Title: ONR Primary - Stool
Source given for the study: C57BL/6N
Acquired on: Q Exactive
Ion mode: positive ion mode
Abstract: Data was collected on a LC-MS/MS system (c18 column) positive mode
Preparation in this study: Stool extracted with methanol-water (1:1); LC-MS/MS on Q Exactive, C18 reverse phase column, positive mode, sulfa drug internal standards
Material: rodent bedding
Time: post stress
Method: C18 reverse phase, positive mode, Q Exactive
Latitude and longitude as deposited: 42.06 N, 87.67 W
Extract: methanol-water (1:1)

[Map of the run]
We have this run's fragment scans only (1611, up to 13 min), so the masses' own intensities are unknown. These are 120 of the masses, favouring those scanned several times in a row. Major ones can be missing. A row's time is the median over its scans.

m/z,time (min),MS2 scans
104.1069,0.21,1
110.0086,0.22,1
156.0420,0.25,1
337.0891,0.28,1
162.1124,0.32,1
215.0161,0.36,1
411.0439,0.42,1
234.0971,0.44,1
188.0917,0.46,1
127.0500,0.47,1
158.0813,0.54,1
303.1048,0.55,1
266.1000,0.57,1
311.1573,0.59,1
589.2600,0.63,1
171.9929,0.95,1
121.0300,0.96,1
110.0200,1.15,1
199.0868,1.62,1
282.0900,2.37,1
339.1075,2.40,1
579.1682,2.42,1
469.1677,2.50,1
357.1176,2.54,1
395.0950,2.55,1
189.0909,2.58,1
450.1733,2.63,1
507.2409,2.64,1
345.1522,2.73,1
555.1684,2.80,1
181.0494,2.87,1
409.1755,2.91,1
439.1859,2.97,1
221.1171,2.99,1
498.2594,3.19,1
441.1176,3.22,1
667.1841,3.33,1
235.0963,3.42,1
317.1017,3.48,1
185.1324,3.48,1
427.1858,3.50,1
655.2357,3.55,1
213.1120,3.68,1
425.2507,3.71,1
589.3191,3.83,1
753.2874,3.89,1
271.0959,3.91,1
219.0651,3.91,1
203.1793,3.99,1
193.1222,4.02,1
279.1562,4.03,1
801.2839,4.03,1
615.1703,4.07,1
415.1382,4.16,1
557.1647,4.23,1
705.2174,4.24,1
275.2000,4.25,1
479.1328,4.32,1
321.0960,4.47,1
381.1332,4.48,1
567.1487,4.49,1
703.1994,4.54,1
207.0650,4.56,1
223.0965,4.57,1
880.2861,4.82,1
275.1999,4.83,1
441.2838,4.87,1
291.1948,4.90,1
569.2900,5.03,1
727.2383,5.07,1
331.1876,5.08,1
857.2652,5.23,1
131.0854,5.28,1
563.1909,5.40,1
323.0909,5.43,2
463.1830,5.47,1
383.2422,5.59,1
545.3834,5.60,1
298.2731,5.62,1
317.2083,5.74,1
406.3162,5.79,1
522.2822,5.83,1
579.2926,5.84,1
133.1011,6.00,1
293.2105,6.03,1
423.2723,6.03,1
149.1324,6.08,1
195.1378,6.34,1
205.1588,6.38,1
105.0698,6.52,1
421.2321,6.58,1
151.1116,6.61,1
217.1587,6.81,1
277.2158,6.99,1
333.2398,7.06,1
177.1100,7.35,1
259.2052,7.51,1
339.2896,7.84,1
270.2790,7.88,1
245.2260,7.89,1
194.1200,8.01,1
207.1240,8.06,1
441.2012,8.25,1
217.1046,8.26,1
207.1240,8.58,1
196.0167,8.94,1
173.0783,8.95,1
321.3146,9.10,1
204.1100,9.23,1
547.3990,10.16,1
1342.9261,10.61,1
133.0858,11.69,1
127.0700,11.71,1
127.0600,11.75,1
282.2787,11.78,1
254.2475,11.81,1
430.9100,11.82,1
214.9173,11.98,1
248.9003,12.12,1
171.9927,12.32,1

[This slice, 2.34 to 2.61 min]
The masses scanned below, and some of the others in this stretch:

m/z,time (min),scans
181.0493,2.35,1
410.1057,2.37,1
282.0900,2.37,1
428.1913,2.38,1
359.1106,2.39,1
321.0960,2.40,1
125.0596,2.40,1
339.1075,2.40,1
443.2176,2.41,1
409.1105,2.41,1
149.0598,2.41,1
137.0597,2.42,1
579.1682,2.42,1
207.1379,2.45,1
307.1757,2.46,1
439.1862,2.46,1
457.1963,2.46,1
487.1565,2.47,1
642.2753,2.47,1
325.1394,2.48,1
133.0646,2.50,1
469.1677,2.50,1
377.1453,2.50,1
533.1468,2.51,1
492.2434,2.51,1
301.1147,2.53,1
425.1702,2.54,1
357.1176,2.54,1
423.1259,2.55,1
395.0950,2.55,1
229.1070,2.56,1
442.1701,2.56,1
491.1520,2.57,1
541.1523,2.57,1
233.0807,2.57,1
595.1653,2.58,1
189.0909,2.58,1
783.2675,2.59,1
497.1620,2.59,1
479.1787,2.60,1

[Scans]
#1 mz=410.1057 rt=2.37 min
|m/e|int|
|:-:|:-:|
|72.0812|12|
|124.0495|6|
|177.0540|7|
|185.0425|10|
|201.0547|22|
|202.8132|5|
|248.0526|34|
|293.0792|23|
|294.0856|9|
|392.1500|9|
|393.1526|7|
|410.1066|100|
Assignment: C16H21NNaO10+; most likely C16H21NO10 as [M+Na]+. No structure assigned. A better scan would help confirm this. Estimated probability 0.90.
Structure candidates for C16H21NO10 [M+Na]+, most likely first:
COc1ccc2c(c1OC)OC(OC1OC(CO)C(O)C(O)C1O)C(=O)N2 38%
CON1C(=O)C(OC2OC(CO)C(O)C(O)C2O)Oc2cc(CO)ccc21 3%
not listed 59%
Peak assignments:
72.0812: C4H10N+
177.0540: C10H9O3+
185.0425: C6H10NaO5+
201.0547: C12H9O3+
248.0526: C10H11NNaO5+
410.1066: C16H21NNaO10+ precursor

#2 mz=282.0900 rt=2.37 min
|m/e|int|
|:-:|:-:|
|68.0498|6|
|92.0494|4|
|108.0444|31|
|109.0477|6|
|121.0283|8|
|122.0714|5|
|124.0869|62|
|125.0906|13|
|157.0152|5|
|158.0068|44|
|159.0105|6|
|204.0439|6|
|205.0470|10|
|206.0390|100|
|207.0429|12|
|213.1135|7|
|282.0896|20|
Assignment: Fragments with one fitting formula: 124.0869 C6H10N3+, 108.0444 C6H6NO+, 68.0498 C4H6N+.

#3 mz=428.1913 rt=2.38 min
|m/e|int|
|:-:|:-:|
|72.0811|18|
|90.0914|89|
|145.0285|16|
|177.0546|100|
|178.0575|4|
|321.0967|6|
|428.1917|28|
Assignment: Formula candidates: C20H30NO9+ 0.85. Under C20H30NO9+: fragment formulas: 177.0546 C10H9O3+, 145.0285 C9H5O2+.

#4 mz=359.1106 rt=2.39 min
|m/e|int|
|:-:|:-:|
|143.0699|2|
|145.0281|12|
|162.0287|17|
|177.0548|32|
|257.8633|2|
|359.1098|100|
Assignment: Best ion formula, uncertain: C17H20NaO7+. A better scan would help confirm this. Estimated probability 0.77.
Peak assignments:
143.0699: C7H11O3+
145.0281: C9H5O2+
162.0287: C7H7NaO3+•
177.0548: C10H9O3+
359.1098: C17H20NaO7+ precursor

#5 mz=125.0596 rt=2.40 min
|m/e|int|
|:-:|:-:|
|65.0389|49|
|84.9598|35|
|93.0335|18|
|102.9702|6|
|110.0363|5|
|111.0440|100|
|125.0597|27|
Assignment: Likely Guaiacol, COc1ccccc1O (C7H8O2, [M+H]+). Estimated probability 0.85. Likely class: Phenols.
Structure candidates for C7H8O2 [M+H]+, most likely first:
Guaiacol, COc1ccccc1O 85%
methyl cyclopenta-1,4-diene-1-carboxylate, COC(=O)C1=CCC=C1 6%
not listed 9%
Peak assignments:
65.0389: C5H5+
93.0335: C6H5O+
111.0440: C6H7O2+
125.0597: C7H9O2+ precursor

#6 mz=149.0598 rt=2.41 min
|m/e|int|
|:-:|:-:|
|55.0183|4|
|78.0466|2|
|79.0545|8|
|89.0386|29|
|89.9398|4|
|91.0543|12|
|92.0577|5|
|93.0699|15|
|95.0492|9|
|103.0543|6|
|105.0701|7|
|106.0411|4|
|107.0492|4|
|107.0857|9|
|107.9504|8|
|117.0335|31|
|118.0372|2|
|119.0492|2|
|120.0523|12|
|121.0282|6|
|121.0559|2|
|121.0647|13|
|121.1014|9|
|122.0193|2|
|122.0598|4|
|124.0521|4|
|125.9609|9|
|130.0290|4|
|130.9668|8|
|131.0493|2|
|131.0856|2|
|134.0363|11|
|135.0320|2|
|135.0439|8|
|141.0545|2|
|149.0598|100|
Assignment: Ion formula C9H9O2+; adduct and structure open. A better scan would help confirm this. Estimated probability 0.96.
Peak assignments:
55.0183: C3H3O+
79.0545: C6H7+
89.0386: C7H5+
91.0543: C7H7+
93.0699: C7H9+
95.0492: C6H7O+
103.0543: C8H7+
105.0701: C8H9+
106.0411: C7H6O+•
107.0492: C7H7O+
117.0335: C8H5O+
119.0492: C8H7O+
121.0282: C7H5O2+
121.0647: C8H9O+
124.0521: C7H8O2+•
131.0493: C9H7O+
134.0363: C8H6O2+•
135.0439: C8H7O2+
149.0598: C9H9O2+ precursor

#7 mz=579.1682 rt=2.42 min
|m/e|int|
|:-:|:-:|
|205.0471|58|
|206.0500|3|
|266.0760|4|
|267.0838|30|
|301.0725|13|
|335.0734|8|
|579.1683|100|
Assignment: C25H32NaO14+; most likely C25H32O14 as [M+Na]+. No structure assigned. Estimated probability 0.92.
Structure candidates for C25H32O14 [M+Na]+, most likely first:
COc1cc(C(=O)OCC2OC(Oc3c(OC)cc(C(O)C(O)CO)cc3OC)C(O)C(O)C2O)ccc1O (in silico) 13%
not listed 87%
Peak assignments:
205.0471: C9H10NaO4+
267.0838: C11H16NaO6+
335.0734: C14H16NaO8+
579.1683: C25H32NaO14+ precursor

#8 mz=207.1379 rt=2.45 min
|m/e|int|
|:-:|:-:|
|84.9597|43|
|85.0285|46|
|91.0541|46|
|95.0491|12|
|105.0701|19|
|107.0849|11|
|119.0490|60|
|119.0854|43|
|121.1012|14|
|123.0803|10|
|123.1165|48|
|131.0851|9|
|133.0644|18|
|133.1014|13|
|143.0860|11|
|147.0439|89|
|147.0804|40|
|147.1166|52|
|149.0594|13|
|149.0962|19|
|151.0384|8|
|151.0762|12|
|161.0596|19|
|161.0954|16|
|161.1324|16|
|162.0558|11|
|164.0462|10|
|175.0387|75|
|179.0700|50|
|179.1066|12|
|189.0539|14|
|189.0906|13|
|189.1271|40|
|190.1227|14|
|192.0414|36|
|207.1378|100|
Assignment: Ion formula C13H19O2+; adduct and structure open. Estimated probability 1.00.
Structure candidates for C13H18O2 [M+H]+, most likely first:
CC1=CCC2(O1)C(C)=CC(=O)CC2(C)C 25%
3-ethyl-5,7-dimethyl-3,4-dihydro-1H-isochromen-8-ol, CCC1Cc2c(C)cc(C)c(O)c2CO1 5%
not listed 70%
Peak assignments:
85.0285: C4H5O2+
91.0541: C7H7+
95.0491: C6H7O+
105.0701: C8H9+
107.0849: C8H11+
119.0490: C8H7O+
119.0854: C9H11+
121.1012: C9H13+
123.0803: C8H11O+
123.1165: C9H15+
131.0851: C10H11+
133.0644: C9H9O+
133.1014: C10H13+
143.0860: C11H11+
147.0804: C10H11O+
147.1166: C11H15+
149.0594: C9H9O2+
149.0962: C10H13O+
151.0762: C9H11O2+
161.0954: C11H13O+
161.1324: C12H17+
179.1066: C11H15O2+
189.1271: C13H17O+
207.1378: C13H19O2+ precursor

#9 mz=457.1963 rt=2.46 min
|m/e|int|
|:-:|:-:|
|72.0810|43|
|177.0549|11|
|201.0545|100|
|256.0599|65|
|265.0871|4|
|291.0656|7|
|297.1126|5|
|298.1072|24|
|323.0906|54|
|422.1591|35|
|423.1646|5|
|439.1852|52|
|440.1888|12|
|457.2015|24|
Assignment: C24H29N2O7+; most likely C24H28N2O7 as [M+H]+. No structure assigned. Estimated probability 0.93.
Structure candidates for C24H28N2O7 [M+H]+, most likely first:
COc1cc(C2c3cc(O)c(OC)cc3C=C(C(=O)O)C2C(=O)NCCCCN)ccc1O (in silico) 15%
not listed 85%
Peak assignments:
72.0810: C4H10N+
177.0549: C10H9O3+
201.0545: C12H9O3+
256.0599: C14H10NO4+
297.1126: C18H17O4+
298.1072: C17H16NO4+
323.0906: C19H15O5+
422.1591: C24H24NO6+
439.1852: C24H27N2O6+
457.2015: C24H29N2O7+ precursor

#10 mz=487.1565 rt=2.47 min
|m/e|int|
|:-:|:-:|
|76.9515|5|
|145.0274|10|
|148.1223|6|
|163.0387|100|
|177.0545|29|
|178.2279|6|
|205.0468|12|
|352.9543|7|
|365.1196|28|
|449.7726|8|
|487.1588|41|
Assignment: Formula candidates: C23H28NaO10+ 0.66. If right, neutral C23H28O10, [M+Na]+. Under C23H28NaO10+: assigned product ions: 365.1196 C16H22NaO8+, 205.0468 C9H10NaO4+, 177.0545 C10H9O3+, 163.0387 C9H7O3+, 145.0274 C9H5O2+.

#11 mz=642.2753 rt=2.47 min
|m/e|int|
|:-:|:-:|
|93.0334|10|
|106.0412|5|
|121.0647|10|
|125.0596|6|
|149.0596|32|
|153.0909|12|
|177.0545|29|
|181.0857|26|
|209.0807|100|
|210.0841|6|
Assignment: C30H44NO14+; most likely C30H40O14 as [M+NH4]+. No structure assigned. Estimated probability 0.89.
Peak assignments:
93.0334: C6H5O+
121.0647: C8H9O+
125.0596: C7H9O2+
149.0596: C9H9O2+
153.0909: C9H13O2+
177.0545: C10H9O3+
181.0857: C10H13O3+
209.0807: C11H13O4+

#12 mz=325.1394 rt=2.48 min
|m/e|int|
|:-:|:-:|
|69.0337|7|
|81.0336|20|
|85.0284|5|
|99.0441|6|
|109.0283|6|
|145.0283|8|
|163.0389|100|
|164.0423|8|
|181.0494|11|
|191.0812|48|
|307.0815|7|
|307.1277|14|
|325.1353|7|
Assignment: Likely Quinoxalinedione + 2Methyl +, Cc1cc2[nH]c(=O)c(=O)n(CC(O)C(O)C(O)CO)c2cc1C (C15H20N2O6, [M+H]+). Estimated probability 0.76. Likely class: Diazanaphthalenes.
Structure candidates for C15H20N2O6 [M+H]+, most likely first:
Quinoxalinedione + 2Methyl +, Cc1cc2[nH]c(=O)c(=O)n(CC(O)C(O)C(O)CO)c2cc1C 76%
not listed 24%
Peak assignments:
69.0337: C4H5O+
81.0336: C5H5O+
85.0284: C4H5O2+
99.0441: C5H7O2+
109.0283: C6H5O2+
145.0283: C9H5O2+
163.0389: C9H7O3+
181.0494: C9H9O4+
191.0812: C10H11N2O2+
307.1277: C15H19N2O5+

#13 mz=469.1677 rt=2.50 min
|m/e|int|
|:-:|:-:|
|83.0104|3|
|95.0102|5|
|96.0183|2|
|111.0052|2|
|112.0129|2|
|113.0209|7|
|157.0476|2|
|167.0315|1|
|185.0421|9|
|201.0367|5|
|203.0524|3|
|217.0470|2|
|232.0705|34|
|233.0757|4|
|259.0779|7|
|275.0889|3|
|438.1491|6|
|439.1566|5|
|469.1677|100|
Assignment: Tentatively COc1cc(C=CCO)cc(OC)c1OC(CO)COC1OC(CO)C(O)C(O)C1O or a related isomer (C20H30O11, [M+Na]+). Estimated probability 0.65. Likely class: Organooxygen compounds.
Peak assignments:
83.0104: C2H4NaO2+
95.0102: C3H4NaO2+
111.0052: C3H4NaO3+
113.0209: C3H6NaO3+
157.0476: C5H10NaO4+
167.0315: C6H8NaO4+
185.0421: C6H10NaO5+
201.0367: C6H10NaO6+
203.0524: C6H12NaO6+
217.0470: C10H10NaO4+
232.0705: C11H13NaO4+•
259.0779: C9H16NaO7+
275.0889: C13H16NaO5+
438.1491: C19H27NaO10+•
439.1566: C19H28NaO10+
469.1677: C20H30NaO11+ precursor

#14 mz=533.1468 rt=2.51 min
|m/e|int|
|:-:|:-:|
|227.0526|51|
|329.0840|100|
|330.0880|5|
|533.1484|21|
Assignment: C20H30NaO15+; most likely C20H30O15 as [M+Na]+. No structure assigned. Estimated probability 0.73. Likely class: Carboxylic acids and derivatives.
Structure candidates for C20H30O15 [M+Na]+, most likely first:
CC(=O)OCC1OC(OC2(COC(C)=O)OC(CO)C(O)C2O)C(OC(C)=O)C(O)C1OC(C)=O 6%
CC(=O)OCC1OC(OC2(COC(C)=O)OC(CO)C(O)C2O)C(OC(C)=O)C(OC(C)=O)C1O 5%
not listed 89%
Peak assignments:
227.0526: C8H12NaO6+
329.0840: C12H18NaO9+
533.1484: C20H30NaO15+ precursor

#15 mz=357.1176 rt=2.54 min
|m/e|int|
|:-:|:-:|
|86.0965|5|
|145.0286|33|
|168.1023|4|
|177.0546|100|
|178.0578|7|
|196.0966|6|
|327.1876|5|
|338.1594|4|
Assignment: Best ion formula, uncertain: C16H21O9+. This ion alone may not settle the call. Estimated probability 0.85.
Peak assignments:
145.0286: C9H5O2+
177.0546: C10H9O3+

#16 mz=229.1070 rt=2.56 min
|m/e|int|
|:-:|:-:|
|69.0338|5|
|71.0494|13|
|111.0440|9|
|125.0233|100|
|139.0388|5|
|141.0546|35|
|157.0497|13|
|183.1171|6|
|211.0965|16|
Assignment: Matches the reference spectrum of LL-P880gamma. Formula C11H16O5, ion [M+H]+, structure c1(C(O)C(O)CCC)cc(OC)cc(=O)o1. Class: Pyrans.
Peak assignments:
69.0338: C4H5O+
71.0494: C4H7O+
111.0440: C6H7O2+
125.0233: C6H5O3+
139.0388: C7H7O3+
141.0546: C7H9O3+
157.0497: C7H9O4+
211.0965: C11H15O4+

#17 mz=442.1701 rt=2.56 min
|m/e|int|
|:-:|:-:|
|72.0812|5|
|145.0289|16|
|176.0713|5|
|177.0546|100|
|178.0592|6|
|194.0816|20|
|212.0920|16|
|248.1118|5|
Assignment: C20H28NO10+; most likely C20H27NO10 as [M+H]+. No structure assigned. Estimated probability 0.95.
Peak assignments:
72.0812: C4H10N+
145.0289: C9H5O2+
176.0713: C10H10NO2+
177.0546: C10H9O3+
194.0816: C10H12NO3+
212.0920: C10H14NO4+
248.1118: C10H18NO6+

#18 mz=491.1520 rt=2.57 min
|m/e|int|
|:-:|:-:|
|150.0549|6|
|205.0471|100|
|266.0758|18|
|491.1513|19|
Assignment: C22H28NaO11+; most likely C22H28O11 as [M+Na]+. No structure assigned. Estimated probability 0.96.
Structure candidates for C22H28O11 [M+Na]+, most likely first:
COc1cc(C(=O)C(CO)Oc2c(OC)cc(C(O)C(O)CO)cc2OC)cc(OC)c1O (in silico) 19%
not listed 81%
Peak assignments:
205.0471: C9H10NaO4+
266.0758: C11H15NaO6+•
491.1513: C22H28NaO11+ precursor

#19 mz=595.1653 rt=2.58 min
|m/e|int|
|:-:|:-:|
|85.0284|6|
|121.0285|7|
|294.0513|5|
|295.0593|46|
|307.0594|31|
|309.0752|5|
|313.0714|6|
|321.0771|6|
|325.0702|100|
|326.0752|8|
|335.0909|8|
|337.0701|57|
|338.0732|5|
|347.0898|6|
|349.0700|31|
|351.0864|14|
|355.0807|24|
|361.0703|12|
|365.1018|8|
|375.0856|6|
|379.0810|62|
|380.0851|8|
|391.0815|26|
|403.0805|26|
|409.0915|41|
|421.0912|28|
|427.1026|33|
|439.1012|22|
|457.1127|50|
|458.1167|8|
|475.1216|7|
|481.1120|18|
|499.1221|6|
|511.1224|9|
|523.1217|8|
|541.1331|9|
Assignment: Ion formula C27H31O15+; adduct and structure open. Estimated probability 1.00.
Peak assignments:
85.0284: C4H5O2+
121.0285: C7H5O2+
295.0593: C17H11O5+
307.0594: C18H11O5+
309.0752: C18H13O5+
313.0714: C17H13O6+
325.0702: C18H13O6+
335.0909: C20H15O5+
337.0701: C19H13O6+
351.0864: C20H15O6+
355.0807: C19H15O7+
365.1018: C21H17O6+
427.1026: C22H19O9+
457.1127: C23H21O10+
475.1216: C23H23O11+
481.1120: C25H21O10+
499.1221: C25H23O11+
511.1224: C26H23O11+
523.1217: C27H23O11+
541.1331: C27H25O12+

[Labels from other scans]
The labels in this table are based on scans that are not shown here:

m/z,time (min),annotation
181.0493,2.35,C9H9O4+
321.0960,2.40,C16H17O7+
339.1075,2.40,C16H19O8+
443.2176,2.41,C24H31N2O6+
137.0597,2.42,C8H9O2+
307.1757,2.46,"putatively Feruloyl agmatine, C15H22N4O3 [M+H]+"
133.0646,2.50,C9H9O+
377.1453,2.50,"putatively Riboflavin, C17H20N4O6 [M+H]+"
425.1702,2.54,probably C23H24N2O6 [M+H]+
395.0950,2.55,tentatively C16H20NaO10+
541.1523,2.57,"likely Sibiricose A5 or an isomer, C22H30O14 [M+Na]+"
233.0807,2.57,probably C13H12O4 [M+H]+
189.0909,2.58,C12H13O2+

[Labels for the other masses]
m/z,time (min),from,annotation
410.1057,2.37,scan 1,probably C16H21NO10 [M+Na]+
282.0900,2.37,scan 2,no label
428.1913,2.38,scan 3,no label
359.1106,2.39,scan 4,tentatively C17H20NaO7+
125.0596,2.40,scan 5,"likely Guaiacol, C7H8O2 [M+H]+"
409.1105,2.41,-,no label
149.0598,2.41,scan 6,probably C9H9O2+
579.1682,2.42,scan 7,probably C25H32O14 [M+Na]+
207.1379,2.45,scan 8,C13H19O2+
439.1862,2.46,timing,probably [M+H-H2O]+ of the molecule that gives 457.1963 (C24H28N2O7)
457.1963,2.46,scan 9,probably C24H28N2O7 [M+H]+
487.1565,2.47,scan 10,no label
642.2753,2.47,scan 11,probably C30H40O14 [M+NH4]+
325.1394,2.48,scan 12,"likely Quinoxalinedione + 2Methyl +, C15H20N2O6 [M+H]+"
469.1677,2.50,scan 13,"tentatively COc1cc(C=CCO)cc(OC)c1OC(CO)COC1OC(CO)C(O)C(O)C1O or an isomer, C20H30O11 [M+Na]+"
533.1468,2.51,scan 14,probably C20H30O15 [M+Na]+
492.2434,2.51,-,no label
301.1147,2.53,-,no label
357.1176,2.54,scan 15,tentatively C16H21O9+
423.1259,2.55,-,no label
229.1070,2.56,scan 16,"putatively LL-P880gamma, C11H16O5 [M+H]+"
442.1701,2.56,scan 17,probably C20H27NO10 [M+H]+
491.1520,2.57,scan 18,probably C22H28O11 [M+Na]+
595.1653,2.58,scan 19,C27H31O15+
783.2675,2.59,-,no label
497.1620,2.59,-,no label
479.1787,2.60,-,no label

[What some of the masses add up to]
- At 2.46 min, 2 masses probably come from one molecule, C24H28N2O7: 457.1963 [M+H]+ and 439.1862 [M+H-H2O]+.